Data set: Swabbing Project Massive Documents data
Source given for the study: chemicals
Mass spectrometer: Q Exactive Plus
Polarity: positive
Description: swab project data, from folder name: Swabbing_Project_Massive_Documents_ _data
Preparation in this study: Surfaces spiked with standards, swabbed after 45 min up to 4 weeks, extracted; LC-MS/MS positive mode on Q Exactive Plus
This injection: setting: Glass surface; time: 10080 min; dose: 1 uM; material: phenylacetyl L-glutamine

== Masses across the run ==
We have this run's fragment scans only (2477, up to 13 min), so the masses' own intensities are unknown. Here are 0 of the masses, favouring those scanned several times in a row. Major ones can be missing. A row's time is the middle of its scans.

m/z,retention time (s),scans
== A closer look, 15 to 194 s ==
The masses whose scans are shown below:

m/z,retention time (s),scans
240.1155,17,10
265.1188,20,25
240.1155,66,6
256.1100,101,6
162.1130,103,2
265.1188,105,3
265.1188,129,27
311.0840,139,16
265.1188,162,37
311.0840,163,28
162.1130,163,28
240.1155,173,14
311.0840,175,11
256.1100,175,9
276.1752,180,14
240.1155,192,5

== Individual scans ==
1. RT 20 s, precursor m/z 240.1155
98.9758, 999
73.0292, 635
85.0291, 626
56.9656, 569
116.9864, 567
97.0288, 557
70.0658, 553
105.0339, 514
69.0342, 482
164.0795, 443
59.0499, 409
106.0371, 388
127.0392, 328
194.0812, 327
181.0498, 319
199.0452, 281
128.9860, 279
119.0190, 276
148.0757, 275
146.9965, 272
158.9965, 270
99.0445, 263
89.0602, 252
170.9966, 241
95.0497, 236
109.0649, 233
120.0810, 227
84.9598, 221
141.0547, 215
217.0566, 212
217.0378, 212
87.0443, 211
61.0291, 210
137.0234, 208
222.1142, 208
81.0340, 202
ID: Likely metal adduct ion. This scan alone may not settle the call. (p = 0.69)

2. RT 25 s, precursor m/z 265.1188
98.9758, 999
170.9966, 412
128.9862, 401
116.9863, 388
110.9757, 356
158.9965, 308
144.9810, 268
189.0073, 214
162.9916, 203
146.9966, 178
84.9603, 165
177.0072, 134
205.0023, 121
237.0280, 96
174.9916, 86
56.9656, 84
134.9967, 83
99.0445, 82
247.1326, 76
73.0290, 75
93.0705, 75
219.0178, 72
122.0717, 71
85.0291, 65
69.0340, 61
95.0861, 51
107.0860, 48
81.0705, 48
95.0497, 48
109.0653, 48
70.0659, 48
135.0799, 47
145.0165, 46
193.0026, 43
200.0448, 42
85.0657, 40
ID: Reads as calcium adduct ion (CaC7H21N4O4+). (p = 0.87)

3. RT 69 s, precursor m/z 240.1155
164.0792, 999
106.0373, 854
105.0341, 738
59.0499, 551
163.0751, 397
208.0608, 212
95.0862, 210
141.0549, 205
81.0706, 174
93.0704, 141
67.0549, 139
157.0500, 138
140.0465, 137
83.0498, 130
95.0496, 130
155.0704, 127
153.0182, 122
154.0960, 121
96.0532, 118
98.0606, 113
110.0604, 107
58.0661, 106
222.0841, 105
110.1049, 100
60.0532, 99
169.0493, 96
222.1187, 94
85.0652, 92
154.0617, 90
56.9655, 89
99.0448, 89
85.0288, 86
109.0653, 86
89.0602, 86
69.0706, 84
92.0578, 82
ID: Small ions: 98.0606 C5H8NO+, 95.0862 C7H11+, 93.0704 C7H9+, 83.0498 C5H7O+, 81.0706 C6H9+, 69.0706 C5H9+, 67.0549 C5H7+, 59.0499 C3H7O+, 58.0661 C3H8N+.

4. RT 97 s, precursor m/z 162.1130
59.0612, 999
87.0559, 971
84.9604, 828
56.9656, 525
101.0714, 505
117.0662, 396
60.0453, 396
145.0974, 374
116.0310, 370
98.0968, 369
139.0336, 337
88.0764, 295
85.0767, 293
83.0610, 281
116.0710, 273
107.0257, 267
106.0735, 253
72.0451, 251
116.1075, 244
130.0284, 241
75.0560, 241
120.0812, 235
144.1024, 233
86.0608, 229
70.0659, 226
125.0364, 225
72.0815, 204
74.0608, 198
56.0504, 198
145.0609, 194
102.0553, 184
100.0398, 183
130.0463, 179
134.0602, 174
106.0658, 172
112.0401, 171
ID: Ion formula probably C7H16NO3+. Much of the strong signal is not assigned to this ion.

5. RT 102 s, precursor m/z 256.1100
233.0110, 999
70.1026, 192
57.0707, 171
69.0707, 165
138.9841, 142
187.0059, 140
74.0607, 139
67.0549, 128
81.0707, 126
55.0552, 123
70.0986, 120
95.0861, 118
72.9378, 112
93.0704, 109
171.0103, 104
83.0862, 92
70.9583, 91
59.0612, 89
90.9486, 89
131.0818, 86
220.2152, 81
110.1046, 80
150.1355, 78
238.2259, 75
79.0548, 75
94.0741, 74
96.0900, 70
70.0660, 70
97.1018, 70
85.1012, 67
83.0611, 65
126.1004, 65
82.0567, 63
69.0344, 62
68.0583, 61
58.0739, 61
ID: Reads as iron adduct ion (FeC10H25O2Na+). (p = 0.65)

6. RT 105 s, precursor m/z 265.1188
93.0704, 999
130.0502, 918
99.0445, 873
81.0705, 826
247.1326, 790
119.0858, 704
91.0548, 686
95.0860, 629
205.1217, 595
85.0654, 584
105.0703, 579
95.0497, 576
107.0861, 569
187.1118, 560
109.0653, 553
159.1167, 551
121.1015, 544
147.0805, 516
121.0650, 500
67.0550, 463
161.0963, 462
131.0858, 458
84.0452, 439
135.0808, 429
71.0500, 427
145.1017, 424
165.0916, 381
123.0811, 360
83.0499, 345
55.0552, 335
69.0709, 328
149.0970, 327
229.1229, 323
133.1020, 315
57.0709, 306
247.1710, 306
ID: Likely Phenylacetylglutamine, NC(=O)CCC(NC(=O)Cc1ccccc1)C(=O)O (C13H16N2O4, [M+H]+). (p = 0.74). Likely class: Carboxylic acids and derivatives. This scan alone may not settle the call.
Peak assignments:
  165.0916 C10H13O2+ (loss of C3H4N2O2)
  161.0963 C11H13O+ (loss of C2H4N2O3)
  159.1167 C12H15+ (loss of CH2N2O4)
  149.0970 C10H13O+ (loss of C3H4N2O3)
  147.0805 C10H11O+ (loss of C3H6N2O3)
  145.1017 C11H13+ (loss of C2H4N2O4)
  135.0808 C9H11O+ (loss of C4H6N2O3)
  133.1020 C10H13+ (loss of C3H4N2O4)
  131.0858 C10H11+ (loss of C3H6N2O4)
  130.0502 C5H8NO3+ (piece *C(CCC(N)=O)C(=O)O)
  123.0811 C8H11O+ (loss of C5H6N2O3)
  121.1015 C9H13+ (loss of C4H4N2O4)
  121.0650 C8H9O+ (piece *C(=O)Cc1ccccc1)
  119.0858 C9H11+ (loss of C4H6N2O4)
  109.0653 C7H9O+ (loss of C6H8N2O3)
  107.0861 C8H11+ (loss of C5H6N2O4)
  105.0703 C8H9+ (loss of C5H8N2O4)
  99.0445 C5H7O2+ (loss of C8H10N2O2)
  95.0860 C7H11+ (loss of C6H6N2O4)
  95.0497 C6H7O+ (loss of C7H10N2O3)
  93.0704 C7H9+ (piece *Cc1ccccc1)
  91.0548 C7H7+ benzyl/tropylium
  85.0654 C5H9O+ (loss of C8H8N2O3)
  84.0452 C4H6NO+ (loss of C9H11NO3)
  83.0499 C5H7O+ (loss of C8H10N2O3)
  81.0705 C6H9+ (loss of C7H8N2O4)
  71.0500 C4H7O+ (loss of C9H10N2O3)
  69.0709 C5H9+ (loss of C8H8N2O4)
  67.0550 C5H7+ (loss of C8H10N2O4)
  57.0709 C4H9+
  55.0552 C4H7+
Candidates for C13H16N2O4 [M+H]+, with the chance of each:
  Phenylacetylglutamine, NC(=O)CCC(NC(=O)Cc1ccccc1)C(=O)O 74%
  other 26%

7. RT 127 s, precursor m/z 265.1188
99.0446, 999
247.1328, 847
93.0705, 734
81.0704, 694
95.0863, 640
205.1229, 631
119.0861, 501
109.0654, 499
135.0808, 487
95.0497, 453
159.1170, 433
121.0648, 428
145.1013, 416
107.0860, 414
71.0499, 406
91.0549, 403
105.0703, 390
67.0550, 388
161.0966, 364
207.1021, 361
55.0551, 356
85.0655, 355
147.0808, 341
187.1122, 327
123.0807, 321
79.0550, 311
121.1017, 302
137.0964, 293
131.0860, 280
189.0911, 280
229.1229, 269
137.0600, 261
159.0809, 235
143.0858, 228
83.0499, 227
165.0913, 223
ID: Likely Phenylacetylglutamine, NC(=O)CCC(NC(=O)Cc1ccccc1)C(=O)O (C13H16N2O4, [M+H]+). This scan alone may not settle the call. (p = 0.72).
Peak assignments:
  207.1021 C12H15O3+ (loss of CH2N2O)
  189.0911 C12H13O2+ (loss of CH4N2O2)
  165.0913 C10H13O2+ (loss of C3H4N2O2)
  161.0966 C11H13O+ (loss of C2H4N2O3)
  159.1170 C12H15+ (loss of CH2N2O4)
  159.0809 C11H11O+ (loss of C2H6N2O3)
  147.0808 C10H11O+ (loss of C3H6N2O3)
  145.1013 C11H13+ (loss of C2H4N2O4)
  143.0858 C11H11+ (loss of C2H6N2O4)
  137.0964 C9H13O+ (loss of C4H4N2O3)
  137.0600 C8H9O2+ (loss of C5H8N2O2)
  135.0808 C9H11O+ (loss of C4H6N2O3)
  131.0860 C10H11+ (loss of C3H6N2O4)
  123.0807 C8H11O+ (loss of C5H6N2O3)
  121.1017 C9H13+ (loss of C4H4N2O4)
  121.0648 C8H9O+ (piece *C(=O)Cc1ccccc1)
  119.0861 C9H11+ (loss of C4H6N2O4)
  109.0654 C7H9O+ (loss of C6H8N2O3)
  107.0860 C8H11+ (loss of C5H6N2O4)
  105.0703 C8H9+ (loss of C5H8N2O4)
  99.0446 C5H7O2+ (loss of C8H10N2O2)
  95.0863 C7H11+ (loss of C6H6N2O4)
  95.0497 C6H7O+ (loss of C7H10N2O3)
  93.0705 C7H9+ (piece *Cc1ccccc1)
  91.0549 C7H7+ benzyl/tropylium
  85.0655 C5H9O+ (loss of C8H8N2O3)
  83.0499 C5H7O+ (loss of C8H10N2O3)
  81.0704 C6H9+ (loss of C7H8N2O4)
  79.0550 C6H7+ (piece *c1ccccc1)
  71.0499 C4H7O+ (loss of C9H10N2O3)
  67.0550 C5H7+ (loss of C8H10N2O4)
  55.0551 C4H7+
Candidates for C13H16N2O4 [M+H]+, with the chance of each:
  Phenylacetylglutamine, NC(=O)CCC(NC(=O)Cc1ccccc1)C(=O)O 72%
  other 28%

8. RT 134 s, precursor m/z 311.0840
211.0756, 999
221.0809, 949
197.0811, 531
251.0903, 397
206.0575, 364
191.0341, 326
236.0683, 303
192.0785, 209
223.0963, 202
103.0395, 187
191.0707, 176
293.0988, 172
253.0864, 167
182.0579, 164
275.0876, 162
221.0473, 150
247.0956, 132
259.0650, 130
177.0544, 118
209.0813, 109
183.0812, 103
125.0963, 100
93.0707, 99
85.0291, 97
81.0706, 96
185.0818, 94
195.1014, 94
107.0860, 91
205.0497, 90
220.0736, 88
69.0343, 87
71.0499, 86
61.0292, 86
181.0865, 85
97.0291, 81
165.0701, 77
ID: Reads as calcium adduct ion (CaC16H17NO3+). This scan alone may not settle the call. (p = 0.72)

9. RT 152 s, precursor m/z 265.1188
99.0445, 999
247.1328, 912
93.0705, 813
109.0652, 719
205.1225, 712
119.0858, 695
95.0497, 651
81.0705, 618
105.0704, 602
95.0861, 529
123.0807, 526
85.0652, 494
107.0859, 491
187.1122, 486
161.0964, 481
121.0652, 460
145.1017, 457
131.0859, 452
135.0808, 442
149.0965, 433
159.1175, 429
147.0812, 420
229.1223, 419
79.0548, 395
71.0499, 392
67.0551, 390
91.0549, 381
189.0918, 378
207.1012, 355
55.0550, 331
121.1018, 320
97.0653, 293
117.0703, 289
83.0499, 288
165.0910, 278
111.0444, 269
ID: Likely Phenylacetylglutamine, NC(=O)CCC(NC(=O)Cc1ccccc1)C(=O)O (C13H16N2O4, [M+H]+). This scan alone may not settle the call. (p = 0.74).
Peak assignments:
  207.1012 C12H15O3+ (loss of CH2N2O)
  189.0918 C12H13O2+ (loss of CH4N2O2)
  165.0910 C10H13O2+ (loss of C3H4N2O2)
  161.0964 C11H13O+ (loss of C2H4N2O3)
  159.1175 C12H15+ (loss of CH2N2O4)
  149.0965 C10H13O+ (loss of C3H4N2O3)
  147.0812 C10H11O+ (loss of C3H6N2O3)
  145.1017 C11H13+ (loss of C2H4N2O4)
  135.0808 C9H11O+ (loss of C4H6N2O3)
  131.0859 C10H11+ (loss of C3H6N2O4)
  123.0807 C8H11O+ (loss of C5H6N2O3)
  121.1018 C9H13+ (loss of C4H4N2O4)
  121.0652 C8H9O+ (piece *C(=O)Cc1ccccc1)
  119.0858 C9H11+ (loss of C4H6N2O4)
  117.0703 C9H9+ (loss of C4H8N2O4)
  111.0444 C6H7O2+ (loss of C7H10N2O2)
  109.0652 C7H9O+ (loss of C6H8N2O3)
  107.0859 C8H11+ (loss of C5H6N2O4)
  105.0704 C8H9+ (loss of C5H8N2O4)
  99.0445 C5H7O2+ (loss of C8H10N2O2)
  97.0653 C6H9O+ (loss of C7H8N2O3)
  95.0861 C7H11+ (loss of C6H6N2O4)
  95.0497 C6H7O+ (loss of C7H10N2O3)
  93.0705 C7H9+ (piece *Cc1ccccc1)
  91.0549 C7H7+ benzyl/tropylium
  85.0652 C5H9O+ (loss of C8H8N2O3)
  83.0499 C5H7O+ (loss of C8H10N2O3)
  81.0705 C6H9+ (loss of C7H8N2O4)
  79.0548 C6H7+ (piece *c1ccccc1)
  71.0499 C4H7O+ (loss of C9H10N2O3)
  67.0551 C5H7+ (loss of C8H10N2O4)
  55.0550 C4H7+
Candidates for C13H16N2O4 [M+H]+, with the chance of each:
  Phenylacetylglutamine, NC(=O)CCC(NC(=O)Cc1ccccc1)C(=O)O 74%
  NC(=O)CCC(NC(=O)C=CC1C=CC=C1)C(=O)O (in silico) 3%
  other 23%

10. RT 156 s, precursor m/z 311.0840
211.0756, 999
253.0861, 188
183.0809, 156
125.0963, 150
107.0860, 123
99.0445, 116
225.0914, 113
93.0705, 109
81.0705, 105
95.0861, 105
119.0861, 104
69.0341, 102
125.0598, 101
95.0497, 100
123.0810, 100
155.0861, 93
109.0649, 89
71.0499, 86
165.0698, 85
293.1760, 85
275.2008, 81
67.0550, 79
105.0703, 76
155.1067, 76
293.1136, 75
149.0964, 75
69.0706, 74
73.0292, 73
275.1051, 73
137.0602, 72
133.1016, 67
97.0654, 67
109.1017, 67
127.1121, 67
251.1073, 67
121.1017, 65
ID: Likely metal adduct ion. (p = 0.51)

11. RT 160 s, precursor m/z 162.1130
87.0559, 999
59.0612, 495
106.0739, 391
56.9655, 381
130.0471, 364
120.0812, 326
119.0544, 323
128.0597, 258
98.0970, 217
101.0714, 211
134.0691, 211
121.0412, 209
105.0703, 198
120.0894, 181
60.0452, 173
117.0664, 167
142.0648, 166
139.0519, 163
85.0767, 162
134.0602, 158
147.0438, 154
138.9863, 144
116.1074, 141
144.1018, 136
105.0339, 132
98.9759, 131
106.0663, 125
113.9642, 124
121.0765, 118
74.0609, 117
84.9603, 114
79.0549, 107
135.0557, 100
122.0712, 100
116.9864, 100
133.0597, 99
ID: Ion formula probably C7H16NO3+. This scan alone may not settle the call. Much of the strong signal is not assigned to this ion.

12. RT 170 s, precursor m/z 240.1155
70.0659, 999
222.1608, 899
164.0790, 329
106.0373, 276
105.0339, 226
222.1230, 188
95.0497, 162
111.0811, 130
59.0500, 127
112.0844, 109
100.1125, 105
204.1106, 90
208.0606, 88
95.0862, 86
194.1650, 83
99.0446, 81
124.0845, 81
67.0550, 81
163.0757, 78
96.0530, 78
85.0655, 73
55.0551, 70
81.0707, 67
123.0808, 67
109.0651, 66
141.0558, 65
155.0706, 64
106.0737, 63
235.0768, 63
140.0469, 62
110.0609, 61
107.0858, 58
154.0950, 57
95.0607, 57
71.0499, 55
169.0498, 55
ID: Small ions: 111.0811 C7H11O+, 110.0609 C6H8NO+, 107.0858 C8H11+, 100.1125 C6H14N+, 95.0862 C7H11+, 95.0607 C5H7N2+, 95.0497 C6H7O+, 85.0655 C5H9O+, 81.0707 C6H9+, 71.0499 C4H7O+, 70.0659 C4H8N+, 67.0550 C5H7+, 59.0500 C3H7O+, 55.0551 C4H7+. Possible markers: 70.0659 (proline immonium).

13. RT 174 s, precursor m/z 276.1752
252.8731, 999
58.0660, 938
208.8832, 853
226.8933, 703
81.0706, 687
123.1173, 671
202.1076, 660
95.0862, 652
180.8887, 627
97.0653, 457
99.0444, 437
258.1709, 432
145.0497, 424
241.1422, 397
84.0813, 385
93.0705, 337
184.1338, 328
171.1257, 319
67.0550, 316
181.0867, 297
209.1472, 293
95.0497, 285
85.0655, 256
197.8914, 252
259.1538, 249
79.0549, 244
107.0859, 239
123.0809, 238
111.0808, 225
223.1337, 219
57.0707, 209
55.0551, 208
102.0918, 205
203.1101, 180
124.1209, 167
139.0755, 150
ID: Small ions: 123.1173 C9H15+, 95.0862 C7H11+, 93.0705 C7H9+, 85.0655 C5H9O+, 84.0813 C5H10N+, 81.0706 C6H9+, 79.0549 C6H7+, 67.0550 C5H7+, 58.0660 C3H8N+, 57.0707 C4H9+, 55.0551 C4H7+. Possible markers: 84.0813 (lysine or pipecolate immonium).

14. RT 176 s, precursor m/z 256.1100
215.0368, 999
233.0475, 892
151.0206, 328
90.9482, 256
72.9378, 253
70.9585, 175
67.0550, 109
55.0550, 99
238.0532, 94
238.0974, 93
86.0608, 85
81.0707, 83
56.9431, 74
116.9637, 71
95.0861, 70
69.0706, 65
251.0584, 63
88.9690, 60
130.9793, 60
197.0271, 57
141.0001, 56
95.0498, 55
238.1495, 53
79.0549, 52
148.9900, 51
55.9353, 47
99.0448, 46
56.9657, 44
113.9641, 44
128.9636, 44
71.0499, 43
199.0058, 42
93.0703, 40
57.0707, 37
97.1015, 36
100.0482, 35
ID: Reads as iron adduct ion (FeC10H25O2Na+). (p = 0.64)

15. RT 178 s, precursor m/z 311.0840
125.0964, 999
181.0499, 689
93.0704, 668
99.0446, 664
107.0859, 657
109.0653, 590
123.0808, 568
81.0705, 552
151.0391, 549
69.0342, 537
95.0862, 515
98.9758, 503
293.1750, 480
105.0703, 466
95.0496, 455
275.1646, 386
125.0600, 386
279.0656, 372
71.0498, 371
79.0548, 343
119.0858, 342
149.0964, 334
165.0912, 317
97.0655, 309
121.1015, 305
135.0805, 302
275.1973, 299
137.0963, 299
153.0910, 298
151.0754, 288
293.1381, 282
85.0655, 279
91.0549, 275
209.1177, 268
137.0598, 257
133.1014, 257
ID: Small ions: 119.0858 C9H11+, 107.0859 C8H11+, 105.0703 C8H9+, 99.0446 C5H7O2+, 97.0655 C6H9O+, 95.0862 C7H11+, 93.0704 C7H9+, 91.0549 C7H7+, 85.0655 C5H9O+, 81.0705 C6H9+, 79.0548 C6H7+, 71.0498 C4H7O+, 69.0342 C4H5O+. Possible markers: 91.0549 (benzyl or tropylium).

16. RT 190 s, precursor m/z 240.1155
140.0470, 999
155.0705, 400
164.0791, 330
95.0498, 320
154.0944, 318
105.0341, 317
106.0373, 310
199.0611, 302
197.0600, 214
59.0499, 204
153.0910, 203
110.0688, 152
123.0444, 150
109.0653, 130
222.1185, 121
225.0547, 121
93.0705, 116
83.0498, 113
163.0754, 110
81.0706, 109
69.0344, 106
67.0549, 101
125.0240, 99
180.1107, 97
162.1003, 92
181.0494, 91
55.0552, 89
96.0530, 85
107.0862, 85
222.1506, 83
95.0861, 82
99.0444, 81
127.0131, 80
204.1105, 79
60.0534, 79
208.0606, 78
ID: Small ions: 107.0862 C8H11+, 95.0861 C7H11+, 95.0498 C6H7O+, 93.0705 C7H9+, 83.0498 C5H7O+, 81.0706 C6H9+, 69.0344 C4H5O+, 67.0549 C5H7+, 59.0499 C3H7O+, 55.0552 C4H7+.

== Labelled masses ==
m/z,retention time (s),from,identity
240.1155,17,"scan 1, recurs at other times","probably a metal adduct ion (perhaps background, or a peak's tail)"
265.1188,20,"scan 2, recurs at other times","probably a calcium adduct ion (perhaps background, or a peak's tail)"
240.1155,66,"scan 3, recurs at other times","unknown (perhaps background, or a peak's tail)"
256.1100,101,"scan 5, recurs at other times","probably an iron adduct ion (perhaps background, or a peak's tail)"
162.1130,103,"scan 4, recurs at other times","tentatively C7H16NO3+ (the spectrum may be mixed) (perhaps background, or a peak's tail)"
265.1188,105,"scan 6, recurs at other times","likely Phenylacetylglutamine, C13H16N2O4 [M+H]+ (perhaps background, or a peak's tail)"
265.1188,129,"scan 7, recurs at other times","likely Phenylacetylglutamine, C13H16N2O4 [M+H]+ (perhaps background, or a peak's tail)"
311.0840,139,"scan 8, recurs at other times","probably a calcium adduct ion (perhaps background, or a peak's tail)"
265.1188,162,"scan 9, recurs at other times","likely Phenylacetylglutamine, C13H16N2O4 [M+H]+ (perhaps background, or a peak's tail)"
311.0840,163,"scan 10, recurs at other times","probably a metal adduct ion (perhaps background, or a peak's tail)"
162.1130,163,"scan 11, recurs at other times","tentatively C7H16NO3+ (the spectrum may be mixed) (perhaps background, or a peak's tail)"
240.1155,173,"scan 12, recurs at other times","unknown (perhaps background, or a peak's tail)"
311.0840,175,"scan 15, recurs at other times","unknown (perhaps background, or a peak's tail)"
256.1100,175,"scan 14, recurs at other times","probably an iron adduct ion (perhaps background, or a peak's tail)"
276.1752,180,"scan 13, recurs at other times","unknown (perhaps background, or a peak's tail)"
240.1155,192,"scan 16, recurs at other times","unknown (perhaps background, or a peak's tail)"